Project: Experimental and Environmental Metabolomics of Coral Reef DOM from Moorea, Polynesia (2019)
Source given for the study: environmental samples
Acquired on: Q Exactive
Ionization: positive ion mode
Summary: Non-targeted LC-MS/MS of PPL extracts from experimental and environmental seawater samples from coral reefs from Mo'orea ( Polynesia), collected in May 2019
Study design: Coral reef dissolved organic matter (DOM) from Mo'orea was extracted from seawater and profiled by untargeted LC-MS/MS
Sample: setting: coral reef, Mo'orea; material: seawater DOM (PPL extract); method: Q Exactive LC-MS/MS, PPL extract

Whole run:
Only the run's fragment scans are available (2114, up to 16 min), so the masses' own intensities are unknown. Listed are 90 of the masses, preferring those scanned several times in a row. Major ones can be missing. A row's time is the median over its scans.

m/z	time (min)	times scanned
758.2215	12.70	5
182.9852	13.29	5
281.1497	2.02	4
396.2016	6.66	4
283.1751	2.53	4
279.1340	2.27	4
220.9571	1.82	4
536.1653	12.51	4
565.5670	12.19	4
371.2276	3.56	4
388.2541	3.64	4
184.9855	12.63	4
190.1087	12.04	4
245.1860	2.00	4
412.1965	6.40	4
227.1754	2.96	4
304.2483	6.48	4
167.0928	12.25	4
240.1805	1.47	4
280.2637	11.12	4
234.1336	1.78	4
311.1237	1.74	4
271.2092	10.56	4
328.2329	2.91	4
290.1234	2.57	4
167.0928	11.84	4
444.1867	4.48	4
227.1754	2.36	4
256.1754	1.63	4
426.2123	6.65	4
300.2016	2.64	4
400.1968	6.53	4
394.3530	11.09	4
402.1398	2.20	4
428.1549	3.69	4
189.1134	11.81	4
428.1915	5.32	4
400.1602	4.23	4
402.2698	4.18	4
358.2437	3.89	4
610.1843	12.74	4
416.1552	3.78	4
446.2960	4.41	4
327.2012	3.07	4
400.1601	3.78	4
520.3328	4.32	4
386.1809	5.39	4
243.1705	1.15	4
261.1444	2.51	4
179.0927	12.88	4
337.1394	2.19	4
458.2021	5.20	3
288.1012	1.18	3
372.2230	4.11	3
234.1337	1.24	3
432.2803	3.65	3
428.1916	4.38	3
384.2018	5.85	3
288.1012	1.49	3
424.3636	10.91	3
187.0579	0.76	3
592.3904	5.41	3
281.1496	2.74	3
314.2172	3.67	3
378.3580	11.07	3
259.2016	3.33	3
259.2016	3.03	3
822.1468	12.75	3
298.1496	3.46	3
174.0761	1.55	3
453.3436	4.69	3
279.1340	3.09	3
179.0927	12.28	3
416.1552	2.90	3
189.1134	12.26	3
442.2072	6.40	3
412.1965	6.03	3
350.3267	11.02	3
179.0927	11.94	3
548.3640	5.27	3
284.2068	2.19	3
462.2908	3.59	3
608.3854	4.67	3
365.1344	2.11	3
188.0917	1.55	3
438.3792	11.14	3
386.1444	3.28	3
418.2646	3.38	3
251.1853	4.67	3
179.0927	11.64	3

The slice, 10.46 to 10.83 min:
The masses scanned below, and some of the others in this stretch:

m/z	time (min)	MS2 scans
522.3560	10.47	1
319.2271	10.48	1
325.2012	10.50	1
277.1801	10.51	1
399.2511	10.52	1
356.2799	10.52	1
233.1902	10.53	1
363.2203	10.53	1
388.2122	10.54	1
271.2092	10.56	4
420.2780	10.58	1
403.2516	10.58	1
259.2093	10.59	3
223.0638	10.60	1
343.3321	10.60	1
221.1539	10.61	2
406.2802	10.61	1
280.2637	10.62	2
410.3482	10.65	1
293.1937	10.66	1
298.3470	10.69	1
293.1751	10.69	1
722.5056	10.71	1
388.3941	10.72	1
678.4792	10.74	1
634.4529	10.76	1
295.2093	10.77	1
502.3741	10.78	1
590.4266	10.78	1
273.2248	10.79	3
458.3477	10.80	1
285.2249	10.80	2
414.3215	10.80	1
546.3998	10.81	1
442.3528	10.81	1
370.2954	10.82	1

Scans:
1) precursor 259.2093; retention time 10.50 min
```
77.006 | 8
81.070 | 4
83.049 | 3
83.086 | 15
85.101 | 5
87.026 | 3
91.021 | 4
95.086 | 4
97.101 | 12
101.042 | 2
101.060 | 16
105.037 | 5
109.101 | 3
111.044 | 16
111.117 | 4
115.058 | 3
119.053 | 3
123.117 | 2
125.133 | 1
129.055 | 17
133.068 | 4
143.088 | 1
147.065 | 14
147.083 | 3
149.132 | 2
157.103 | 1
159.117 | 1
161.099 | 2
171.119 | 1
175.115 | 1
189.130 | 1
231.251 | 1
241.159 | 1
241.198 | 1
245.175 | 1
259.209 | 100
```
Likely formula C15H30OS ([M+H]+, ion C15H31OS+). A better scan would help confirm this.
Peaks:
77.006 C2H5OS+
81.070 C6H9+
83.049 C5H7O+
83.086 C6H11+
85.101 C6H13+
87.026 C4H7S+
91.021 C3H7OS+
95.086 C7H11+
97.101 C7H13+
101.042 C5H9S+
105.037 C4H9OS+
109.101 C8H13+
111.117 C8H15+
115.058 C6H11S+
119.053 C5H11OS+
123.117 C9H15+
125.133 C9H17+
133.068 C6H13OS+
143.088 C8H15S+
147.083 C7H15OS+
161.099 C8H17OS+ (C7H14 lost)
175.115 C9H19OS+ (C6H12 lost)
189.130 C10H21OS+ (C5H10 lost)
241.198 C15H29S+ (H2O lost)
259.209 precursor

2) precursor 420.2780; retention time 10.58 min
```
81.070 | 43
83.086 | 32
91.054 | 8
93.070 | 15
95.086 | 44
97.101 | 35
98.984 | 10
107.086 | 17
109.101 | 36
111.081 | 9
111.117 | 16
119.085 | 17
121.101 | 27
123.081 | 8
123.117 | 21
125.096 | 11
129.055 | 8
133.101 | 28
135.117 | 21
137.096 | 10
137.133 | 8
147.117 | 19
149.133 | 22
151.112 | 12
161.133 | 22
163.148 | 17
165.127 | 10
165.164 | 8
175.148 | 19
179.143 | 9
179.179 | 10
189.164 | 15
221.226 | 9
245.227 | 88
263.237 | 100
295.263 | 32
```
The ion is C21H42NO5S+. A better scan would help confirm this.
Peaks:
81.070 C6H9+
83.086 C6H11+
91.054 C7H7+
93.070 C7H9+
95.086 C7H11+
97.101 C7H13+
107.086 C8H11+
109.101 C8H13+
111.081 C7H11O+
111.117 C8H15+
119.085 C9H11+
121.101 C9H13+
123.081 C8H11O+
123.117 C9H15+
125.096 C8H13O+
129.055 C6H9O3+
133.101 C10H13+
135.117 C10H15+
137.096 C9H13O+
137.133 C10H17+
147.117 C11H15+
149.133 C11H17+
151.112 C10H15O+
161.133 C12H17+
163.148 C12H19+
165.127 C11H17O+
165.164 C12H21+
175.148 C13H19+
179.143 C12H19O+
179.179 C13H23+
189.164 C14H21+
221.226 C16H29+
245.227 C18H29+
263.237 C18H31O+
295.263 C19H35O2+

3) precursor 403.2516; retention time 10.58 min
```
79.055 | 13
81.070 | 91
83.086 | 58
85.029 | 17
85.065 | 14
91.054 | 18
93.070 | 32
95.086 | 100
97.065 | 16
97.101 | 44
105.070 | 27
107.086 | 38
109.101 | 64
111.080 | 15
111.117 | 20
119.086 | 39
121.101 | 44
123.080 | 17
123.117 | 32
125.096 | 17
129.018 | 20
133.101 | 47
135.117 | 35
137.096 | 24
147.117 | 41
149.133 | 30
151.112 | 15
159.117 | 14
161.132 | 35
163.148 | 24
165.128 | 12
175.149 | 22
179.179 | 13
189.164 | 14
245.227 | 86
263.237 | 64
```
Low-mass fragments fit 165.128 C11H17O+, 163.148 C12H19+, 161.132 C12H17+, 159.117 C12H15+, 151.112 C10H15O+, 149.133 C11H17+, 147.117 C11H15+, 137.096 C9H13O+, 135.117 C10H15+, 133.101 C10H13+, 129.018 C5H5O4+, 125.096 C8H13O+, 123.117 C9H15+, 123.080 C8H11O+, 121.101 C9H13+, 119.086 C9H11+, 111.117 C8H15+, 111.080 C7H11O+, 109.101 C8H13+, 107.086 C8H11+, 105.070 C8H9+, 97.101 C7H13+, 97.065 C6H9O+, 95.086 C7H11+, 93.070 C7H9+, 91.054 C7H7+, 85.065 C5H9O+, 85.029 C4H5O2+, 83.086 C6H11+, 81.070 C6H9+, 79.055 C6H7+. Commonly read as 91.054 (benzyl or tropylium), though other structures fit. Candidate ion formulas, none certain: C21H39O5S+, score 0.42. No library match.

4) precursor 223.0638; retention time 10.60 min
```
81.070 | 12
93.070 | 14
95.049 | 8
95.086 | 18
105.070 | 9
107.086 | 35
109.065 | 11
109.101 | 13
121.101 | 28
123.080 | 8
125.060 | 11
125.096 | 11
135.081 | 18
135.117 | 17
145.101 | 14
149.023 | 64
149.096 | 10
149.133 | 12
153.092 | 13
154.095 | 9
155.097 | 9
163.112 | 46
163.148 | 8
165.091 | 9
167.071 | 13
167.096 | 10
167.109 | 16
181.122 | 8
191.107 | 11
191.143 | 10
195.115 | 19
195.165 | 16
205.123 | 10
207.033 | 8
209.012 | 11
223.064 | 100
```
Low-mass fragments fit 135.081 C9H11O+, 125.096 C8H13O+, 109.065 C7H9O+, 107.086 C8H11+, 105.070 C8H9+, 95.086 C7H11+, 95.049 C6H7O+, 93.070 C7H9+, 81.070 C6H9+. Formula: undetermined. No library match.

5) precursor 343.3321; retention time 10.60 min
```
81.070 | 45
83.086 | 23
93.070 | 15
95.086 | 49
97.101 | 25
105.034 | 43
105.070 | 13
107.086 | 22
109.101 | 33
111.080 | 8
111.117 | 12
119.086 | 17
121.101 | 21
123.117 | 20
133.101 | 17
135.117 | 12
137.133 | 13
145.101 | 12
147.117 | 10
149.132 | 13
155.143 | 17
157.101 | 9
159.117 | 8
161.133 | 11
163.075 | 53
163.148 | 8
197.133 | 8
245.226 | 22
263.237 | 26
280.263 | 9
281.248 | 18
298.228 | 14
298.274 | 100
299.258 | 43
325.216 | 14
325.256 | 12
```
Losses from the precursor: C2H7N to 298.274. Low-mass fragments fit 155.143 C10H19O+, 137.133 C10H17+, 135.117 C10H15+, 133.101 C10H13+, 123.117 C9H15+, 121.101 C9H13+, 119.086 C9H11+, 111.117 C8H15+, 111.080 C7H11O+, 109.101 C8H13+, 107.086 C8H11+, 105.070 C8H9+, 97.101 C7H13+, 95.086 C7H11+, 93.070 C7H9+, 83.086 C6H11+, 81.070 C6H9+. Candidate ion formulas, none certain: C20H43N2O2+, score 0.32. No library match.

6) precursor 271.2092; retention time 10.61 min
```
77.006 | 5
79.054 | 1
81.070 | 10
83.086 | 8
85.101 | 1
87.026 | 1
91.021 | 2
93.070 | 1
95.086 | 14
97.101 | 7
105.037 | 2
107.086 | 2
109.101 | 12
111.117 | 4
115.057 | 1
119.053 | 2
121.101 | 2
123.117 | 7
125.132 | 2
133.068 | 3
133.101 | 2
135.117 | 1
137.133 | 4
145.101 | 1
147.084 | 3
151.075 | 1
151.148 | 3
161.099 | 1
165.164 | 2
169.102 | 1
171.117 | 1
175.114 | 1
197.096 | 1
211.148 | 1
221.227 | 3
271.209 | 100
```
Likely formula C16H30OS ([M+H]+, ion C16H31OS+).
Peaks:
77.006 C2H5OS+
79.054 C6H7+
81.070 C6H9+
83.086 C6H11+
85.101 C6H13+
87.026 C4H7S+
91.021 C3H7OS+
93.070 C7H9+
95.086 C7H11+
97.101 C7H13+
105.037 C4H9OS+
107.086 C8H11+
109.101 C8H13+
111.117 C8H15+
115.057 C6H11S+
119.053 C5H11OS+
121.101 C9H13+
123.117 C9H15+
125.132 C9H17+
133.068 C6H13OS+
133.101 C10H13+
135.117 C10H15+
137.133 C10H17+
147.084 C7H15OS+
151.148 C11H19+
161.099 C8H17OS+
165.164 C12H21+
175.114 C9H19OS+ (C7H12 lost)
221.227 C16H29+ (H2OS lost)
271.209 precursor

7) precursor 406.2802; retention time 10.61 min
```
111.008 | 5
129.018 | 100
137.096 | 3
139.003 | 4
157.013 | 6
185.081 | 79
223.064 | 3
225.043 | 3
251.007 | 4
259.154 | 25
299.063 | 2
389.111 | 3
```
Likely formula C20H36O7 ([M+NH4]+, ion C20H40NO7+). Class: Carboxylic acids and derivatives.
Peaks:
111.008 C5H3O3+
129.018 C5H5O4+
157.013 C6H5O5+
185.081 C9H13O4+
259.154 C13H23O5+
Structure candidates for C20H36O7 [M+NH4]+, most likely first:
CCCCCCOC(=O)C(O)(CC(=O)OCCCC)CC(=O)OCCCC: 0.28
CCCCCCOC(=O)CC(O)(CC(=O)OCCCC)C(=O)OCCCC (in silico): 0.15
tributyl 2-ethoxypropane-1,2,3-tricarboxylate, CCCCOC(=O)CC(CC(=O)OCCCC)(OCC)C(=O)OCCCC: 0.04
not listed: 0.53

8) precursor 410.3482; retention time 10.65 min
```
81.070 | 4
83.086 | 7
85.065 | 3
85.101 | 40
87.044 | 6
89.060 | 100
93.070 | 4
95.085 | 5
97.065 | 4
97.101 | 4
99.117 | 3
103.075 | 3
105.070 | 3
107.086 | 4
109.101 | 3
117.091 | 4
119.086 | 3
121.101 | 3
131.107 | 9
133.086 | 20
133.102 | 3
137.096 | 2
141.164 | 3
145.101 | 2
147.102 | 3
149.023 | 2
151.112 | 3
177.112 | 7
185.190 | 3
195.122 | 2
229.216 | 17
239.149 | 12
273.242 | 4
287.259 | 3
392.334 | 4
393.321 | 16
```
[M+NH4]+ of C21H44O6; a weak lead is 2-[2-[2-[2-(2-undecoxyethoxy)ethoxy]ethoxy]ethoxy]ethanol, CCCCCCCCCCCOCCOCCOCCOCCOCCO or something close to it. Class: Organooxygen compounds.
Peaks:
81.070 C6H9+
83.086 C6H11+
85.101 C6H13+
87.044 C4H7O2+
95.085 C7H11+
117.091 C6H13O2+
131.107 C7H15O2+
239.149 C10H23O6+
393.321 C21H45O6+ (NH3 lost)

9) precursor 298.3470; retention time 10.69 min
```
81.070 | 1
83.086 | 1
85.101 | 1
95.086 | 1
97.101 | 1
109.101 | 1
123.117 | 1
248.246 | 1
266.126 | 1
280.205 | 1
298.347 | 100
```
Ion formula probably C20H44N+.

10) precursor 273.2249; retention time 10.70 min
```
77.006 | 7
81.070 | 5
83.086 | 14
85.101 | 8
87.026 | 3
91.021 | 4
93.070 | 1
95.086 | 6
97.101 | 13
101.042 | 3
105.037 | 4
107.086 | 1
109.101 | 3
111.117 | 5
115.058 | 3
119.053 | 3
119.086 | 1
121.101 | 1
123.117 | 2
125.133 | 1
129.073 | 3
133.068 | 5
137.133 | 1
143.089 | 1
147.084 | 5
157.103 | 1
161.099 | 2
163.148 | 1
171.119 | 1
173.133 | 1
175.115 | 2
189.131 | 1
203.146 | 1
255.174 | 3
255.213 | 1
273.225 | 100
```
Likely formula C16H32OS ([M+H]+, ion C16H33OS+).
Peaks:
77.006 C2H5OS+
81.070 C6H9+
83.086 C6H11+
85.101 C6H13+
87.026 C4H7S+
91.021 C3H7OS+
93.070 C7H9+
95.086 C7H11+
97.101 C7H13+
101.042 C5H9S+
105.037 C4H9OS+
107.086 C8H11+
109.101 C8H13+
111.117 C8H15+
115.058 C6H11S+
119.053 C5H11OS+
121.101 C9H13+
123.117 C9H15+
125.133 C9H17+
129.073 C7H13S+
133.068 C6H13OS+
137.133 C10H17+
143.089 C8H15S+
147.084 C7H15OS+
161.099 C8H17OS+
175.115 C9H19OS+ (C7H14 lost)
189.131 C10H21OS+ (C6H12 lost)
203.146 C11H23OS+ (C5H10 lost)
273.225 precursor

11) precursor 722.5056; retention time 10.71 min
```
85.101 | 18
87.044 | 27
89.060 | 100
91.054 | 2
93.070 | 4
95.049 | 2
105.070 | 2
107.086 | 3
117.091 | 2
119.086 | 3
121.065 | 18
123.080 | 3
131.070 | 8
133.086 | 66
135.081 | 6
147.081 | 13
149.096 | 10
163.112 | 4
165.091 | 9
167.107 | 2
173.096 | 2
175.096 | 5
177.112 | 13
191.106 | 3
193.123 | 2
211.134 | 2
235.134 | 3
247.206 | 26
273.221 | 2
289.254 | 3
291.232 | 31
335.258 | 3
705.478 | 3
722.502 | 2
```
[M+NH4]+ of C37H68O12; a weak lead is CCCCCCCCCc1ccc(OCCOCCOCCOCCOCCOCCOCCOCCOCCOCCOCCO)cc1 or something close to it. Class: Phenol ethers.
Peaks:
85.101 C6H13+
87.044 C4H7O2+
89.060 C4H9O2+
93.070 C7H9+
121.065 C8H9O+
131.070 C6H11O3+
133.086 C6H13O3+
135.081 C9H11O+
147.081 C10H11O+
149.096 C10H13O+
163.112 C11H15O+
165.091 C10H13O2+
175.096 C8H15O4+
177.112 C8H17O4+
247.206 C17H27O+
291.232 C19H31O2+
722.502 precursor
Structure candidates for C37H68O12 [M+NH4]+, most likely first:
CCCCCCCCCc1ccc(OCCOCCOCCOCCOCCOCCOCCOCCOCCOCCOCCO)cc1: 0.34
CCCCCCC(C)(C)c1ccc(OCCOCCOCCOCCOCCOCCOCCOCCOCCOCCOCCO)cc1: 0.09
CCC(C)CCC(CC)c1ccc(OCCOCCOCCOCCOCCOCCOCCOCCOCCOCCOCCO)cc1: 0.04
not listed: 0.53

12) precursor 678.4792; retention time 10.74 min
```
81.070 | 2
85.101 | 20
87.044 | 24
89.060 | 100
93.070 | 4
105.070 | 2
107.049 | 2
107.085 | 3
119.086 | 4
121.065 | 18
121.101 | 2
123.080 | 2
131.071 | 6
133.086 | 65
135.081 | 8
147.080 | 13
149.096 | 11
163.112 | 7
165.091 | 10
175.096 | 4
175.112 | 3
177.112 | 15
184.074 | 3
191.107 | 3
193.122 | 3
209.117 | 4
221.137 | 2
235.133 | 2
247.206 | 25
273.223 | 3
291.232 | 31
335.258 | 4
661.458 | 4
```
[M+NH4]+ of C35H64O11; a weak lead is CCCCCCCCCc1ccc(OCCOCCOCCOCCOCCOCCOCCOCCOCCOCCO)cc1 or something close to it. Class: Phenol ethers.
Peaks:
85.101 C6H13+
87.044 C4H7O2+
89.060 C4H9O2+
93.070 C7H9+
121.065 C8H9O+
131.071 C6H11O3+
133.086 C6H13O3+
135.081 C9H11O+
147.080 C10H11O+
149.096 C10H13O+
163.112 C11H15O+
165.091 C10H13O2+
175.096 C8H15O4+
177.112 C8H17O4+
209.117 C12H17O3+
247.206 C17H27O+
291.232 C19H31O2+
335.258 C21H35O3+
Structure candidates for C35H64O11 [M+NH4]+, most likely first:
CCCCCCCCCc1ccc(OCCOCCOCCOCCOCCOCCOCCOCCOCCOCCO)cc1: 0.18
CCCCCCC(C)(C)c1ccc(OCCOCCOCCOCCOCCOCCOCCOCCOCCOCCO)cc1: 0.14
CC(C)CC(C)CC(C)c1ccc(OCCOCCOCCOCCOCCOCCOCCOCCOCCOCCO)cc1: 0.06
not listed: 0.62

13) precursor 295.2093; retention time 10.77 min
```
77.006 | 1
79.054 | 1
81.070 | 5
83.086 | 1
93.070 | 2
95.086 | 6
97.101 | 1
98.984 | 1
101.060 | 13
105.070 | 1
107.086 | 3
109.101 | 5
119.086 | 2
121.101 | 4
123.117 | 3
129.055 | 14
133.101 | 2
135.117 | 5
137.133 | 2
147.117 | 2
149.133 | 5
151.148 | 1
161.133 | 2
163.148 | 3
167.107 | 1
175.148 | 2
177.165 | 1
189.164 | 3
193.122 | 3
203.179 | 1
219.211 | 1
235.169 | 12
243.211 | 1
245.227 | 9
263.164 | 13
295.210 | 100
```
Low-mass fragments fit 163.148 C12H19+, 161.133 C12H17+, 151.148 C11H19+, 149.133 C11H17+, 147.117 C11H15+, 137.133 C10H17+, 135.117 C10H15+, 133.101 C10H13+, 123.117 C9H15+, 121.101 C9H13+, 119.086 C9H11+, 109.101 C8H13+, 107.086 C8H11+, 105.070 C8H9+, 97.101 C7H13+, 95.086 C7H11+, 93.070 C7H9+, 83.086 C6H11+, 81.070 C6H9+, 79.054 C6H7+. Formula: undetermined. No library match.

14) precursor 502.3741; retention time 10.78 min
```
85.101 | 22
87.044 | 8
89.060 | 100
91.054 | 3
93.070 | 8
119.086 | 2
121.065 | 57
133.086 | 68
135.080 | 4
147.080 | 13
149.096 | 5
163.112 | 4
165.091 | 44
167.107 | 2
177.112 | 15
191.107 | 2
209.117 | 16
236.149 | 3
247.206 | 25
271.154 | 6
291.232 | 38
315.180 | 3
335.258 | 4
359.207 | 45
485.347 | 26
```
Likely formula C27H48O7 ([M+NH4]+, ion C27H52NO7+). Class: Benzene and substituted derivatives.
Peaks:
85.101 C6H13+
87.044 C4H7O2+
93.070 C7H9+
121.065 C8H9O+
147.080 C10H11O+
149.096 C10H13O+
165.091 C10H13O2+
209.117 C12H17O3+
247.206 C17H27O+
271.154 C14H23O5+
359.207 C18H31O7+
485.347 C27H49O7+ (NH3 lost)
Structure candidates for C27H48O7 [M+NH4]+, most likely first:
CCCCCCC(C)(C)c1ccc(OCCOCCOCCOCCOCCOCCO)cc1: 0.21
CCCCCCCCCc1ccc(OCCOCCOCCOCCOCCOCCO)cc1: 0.14
not listed: 0.65

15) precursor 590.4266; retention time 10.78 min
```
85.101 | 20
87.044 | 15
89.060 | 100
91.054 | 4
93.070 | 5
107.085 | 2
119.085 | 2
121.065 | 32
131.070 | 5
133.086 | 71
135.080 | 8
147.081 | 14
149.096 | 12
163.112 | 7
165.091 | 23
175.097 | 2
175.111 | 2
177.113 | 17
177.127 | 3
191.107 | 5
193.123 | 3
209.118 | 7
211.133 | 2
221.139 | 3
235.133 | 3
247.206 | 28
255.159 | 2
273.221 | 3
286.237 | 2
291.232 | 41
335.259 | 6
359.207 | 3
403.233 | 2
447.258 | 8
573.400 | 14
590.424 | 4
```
[M+NH4]+ of C31H56O9; a weak lead is CCCCCCCCCc1ccc(OCCOCCOCCOCCOCCOCCOCCOCCO)cc1 or something close to it. Class: Phenol ethers.
Peaks:
85.101 C6H13+
87.044 C4H7O2+
93.070 C7H9+
121.065 C8H9O+
131.070 C6H11O3+
135.080 C9H11O+
147.081 C10H11O+
149.096 C10H13O+
163.112 C11H15O+
165.091 C10H13O2+
191.107 C12H15O2+
209.118 C12H17O3+
247.206 C17H27O+
291.232 C19H31O2+
447.258 C22H39O9+
573.400 C31H57O9+ (NH3 lost)
590.424 precursor
Structure candidates for C31H56O9 [M+NH4]+, most likely first:
CCCCCCCCCc1ccc(OCCOCCOCCOCCOCCOCCOCCOCCO)cc1: 0.30
CCCCCCC(C)(C)c1ccc(OCCOCCOCCOCCOCCOCCOCCOCCO)cc1: 0.20
not listed: 0.50

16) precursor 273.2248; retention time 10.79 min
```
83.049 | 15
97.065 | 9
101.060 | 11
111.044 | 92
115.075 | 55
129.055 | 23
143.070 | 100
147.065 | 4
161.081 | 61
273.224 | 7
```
The ion is C16H33OS+. A better scan would help confirm this. Some main peaks are unassigned, so the spectrum may be mixed.

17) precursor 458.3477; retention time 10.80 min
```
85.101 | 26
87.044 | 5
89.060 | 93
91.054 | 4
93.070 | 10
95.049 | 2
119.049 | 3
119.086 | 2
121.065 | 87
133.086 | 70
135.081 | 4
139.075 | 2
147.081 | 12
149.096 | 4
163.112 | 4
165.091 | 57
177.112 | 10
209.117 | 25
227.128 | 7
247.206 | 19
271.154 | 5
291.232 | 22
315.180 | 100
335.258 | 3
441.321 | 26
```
Likely formula C25H44O6 ([M+NH4]+, ion C25H48NO6+). Class: Benzene and substituted derivatives.
Peaks:
85.101 C6H13+
87.044 C4H7O2+
93.070 C7H9+
121.065 C8H9O+
147.081 C10H11O+
149.096 C10H13O+
165.091 C10H13O2+
209.117 C12H17O3+
227.128 C12H19O4+
247.206 C17H27O+
271.154 C14H23O5+
315.180 C16H27O6+
441.321 C25H45O6+ (NH3 lost)
Structure candidates for C25H44O6 [M+NH4]+, most likely first:
CCCCCCC(C)(C)c1ccc(OCCOCCOCCOCCOCCO)cc1: 0.28
CCCCCCCCCc1ccc(OCCOCCOCCOCCOCCO)cc1: 0.14
not listed: 0.58

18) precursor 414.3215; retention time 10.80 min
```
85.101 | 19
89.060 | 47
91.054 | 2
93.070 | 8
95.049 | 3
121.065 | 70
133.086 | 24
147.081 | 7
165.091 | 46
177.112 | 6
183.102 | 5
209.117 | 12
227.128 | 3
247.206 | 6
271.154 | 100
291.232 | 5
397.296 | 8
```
Likely formula C23H40O5 ([M+NH4]+, ion C23H44NO5+).
Peaks:
85.101 C6H13+
93.070 C7H9+
121.065 C8H9O+
147.081 C10H11O+
165.091 C10H13O2+
183.102 C10H15O3+
209.117 C12H17O3+
271.154 C14H23O5+
397.296 C23H41O5+ (NH3 lost)

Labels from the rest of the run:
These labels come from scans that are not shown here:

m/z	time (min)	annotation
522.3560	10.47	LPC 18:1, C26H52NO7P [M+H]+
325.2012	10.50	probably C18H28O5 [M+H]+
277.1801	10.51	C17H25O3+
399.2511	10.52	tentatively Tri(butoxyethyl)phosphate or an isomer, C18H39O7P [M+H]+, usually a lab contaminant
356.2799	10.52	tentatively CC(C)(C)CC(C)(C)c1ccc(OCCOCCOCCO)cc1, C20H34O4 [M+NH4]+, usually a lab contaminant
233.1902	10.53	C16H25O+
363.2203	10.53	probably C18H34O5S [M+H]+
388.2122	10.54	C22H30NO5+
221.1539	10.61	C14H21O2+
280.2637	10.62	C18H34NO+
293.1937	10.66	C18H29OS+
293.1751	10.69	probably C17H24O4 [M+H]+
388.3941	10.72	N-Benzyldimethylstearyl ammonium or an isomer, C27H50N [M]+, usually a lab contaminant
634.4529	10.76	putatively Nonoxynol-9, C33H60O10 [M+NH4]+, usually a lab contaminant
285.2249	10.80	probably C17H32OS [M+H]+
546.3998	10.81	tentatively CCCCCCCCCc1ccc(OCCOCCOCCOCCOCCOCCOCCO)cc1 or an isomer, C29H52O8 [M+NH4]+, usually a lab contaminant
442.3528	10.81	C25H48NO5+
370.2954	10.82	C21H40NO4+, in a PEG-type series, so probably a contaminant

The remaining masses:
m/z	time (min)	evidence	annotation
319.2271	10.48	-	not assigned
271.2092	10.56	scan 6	probably C16H30OS [M+H]+
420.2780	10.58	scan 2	probably C21H42NO5S+
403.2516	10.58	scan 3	not assigned
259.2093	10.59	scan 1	probably C15H30OS [M+H]+
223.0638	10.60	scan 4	not assigned
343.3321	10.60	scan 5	not assigned
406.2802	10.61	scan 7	probably C20H36O7 [M+NH4]+
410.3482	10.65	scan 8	tentatively 2-[2-[2-[2-(2-undecoxyethoxy)ethoxy]ethoxy]ethoxy]ethanol or an isomer, C21H44O6 [M+NH4]+, usually a lab contaminant
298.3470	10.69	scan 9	tentatively C20H44N+
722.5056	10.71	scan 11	tentatively CCCCCCCCCc1ccc(OCCOCCOCCOCCOCCOCCOCCOCCOCCOCCOCCO)cc1 or an isomer, C37H68O12 [M+NH4]+, usually a lab contaminant
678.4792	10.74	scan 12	tentatively CCCCCCCCCc1ccc(OCCOCCOCCOCCOCCOCCOCCOCCOCCOCCO)cc1 or an isomer, C35H64O11 [M+NH4]+, usually a lab contaminant
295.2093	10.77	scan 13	not assigned
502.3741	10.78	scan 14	probably C27H48O7 [M+NH4]+, in a PEG-type series, so probably a contaminant
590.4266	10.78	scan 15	tentatively CCCCCCCCCc1ccc(OCCOCCOCCOCCOCCOCCOCCOCCO)cc1 or an isomer, C31H56O9 [M+NH4]+, usually a lab contaminant
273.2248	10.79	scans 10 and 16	probably C16H32OS [M+H]+
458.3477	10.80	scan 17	probably C25H44O6 [M+NH4]+, in a PEG-type series, so probably a contaminant
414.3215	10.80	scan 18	probably C23H40O5 [M+NH4]+, in a PEG-type series, so probably a contaminant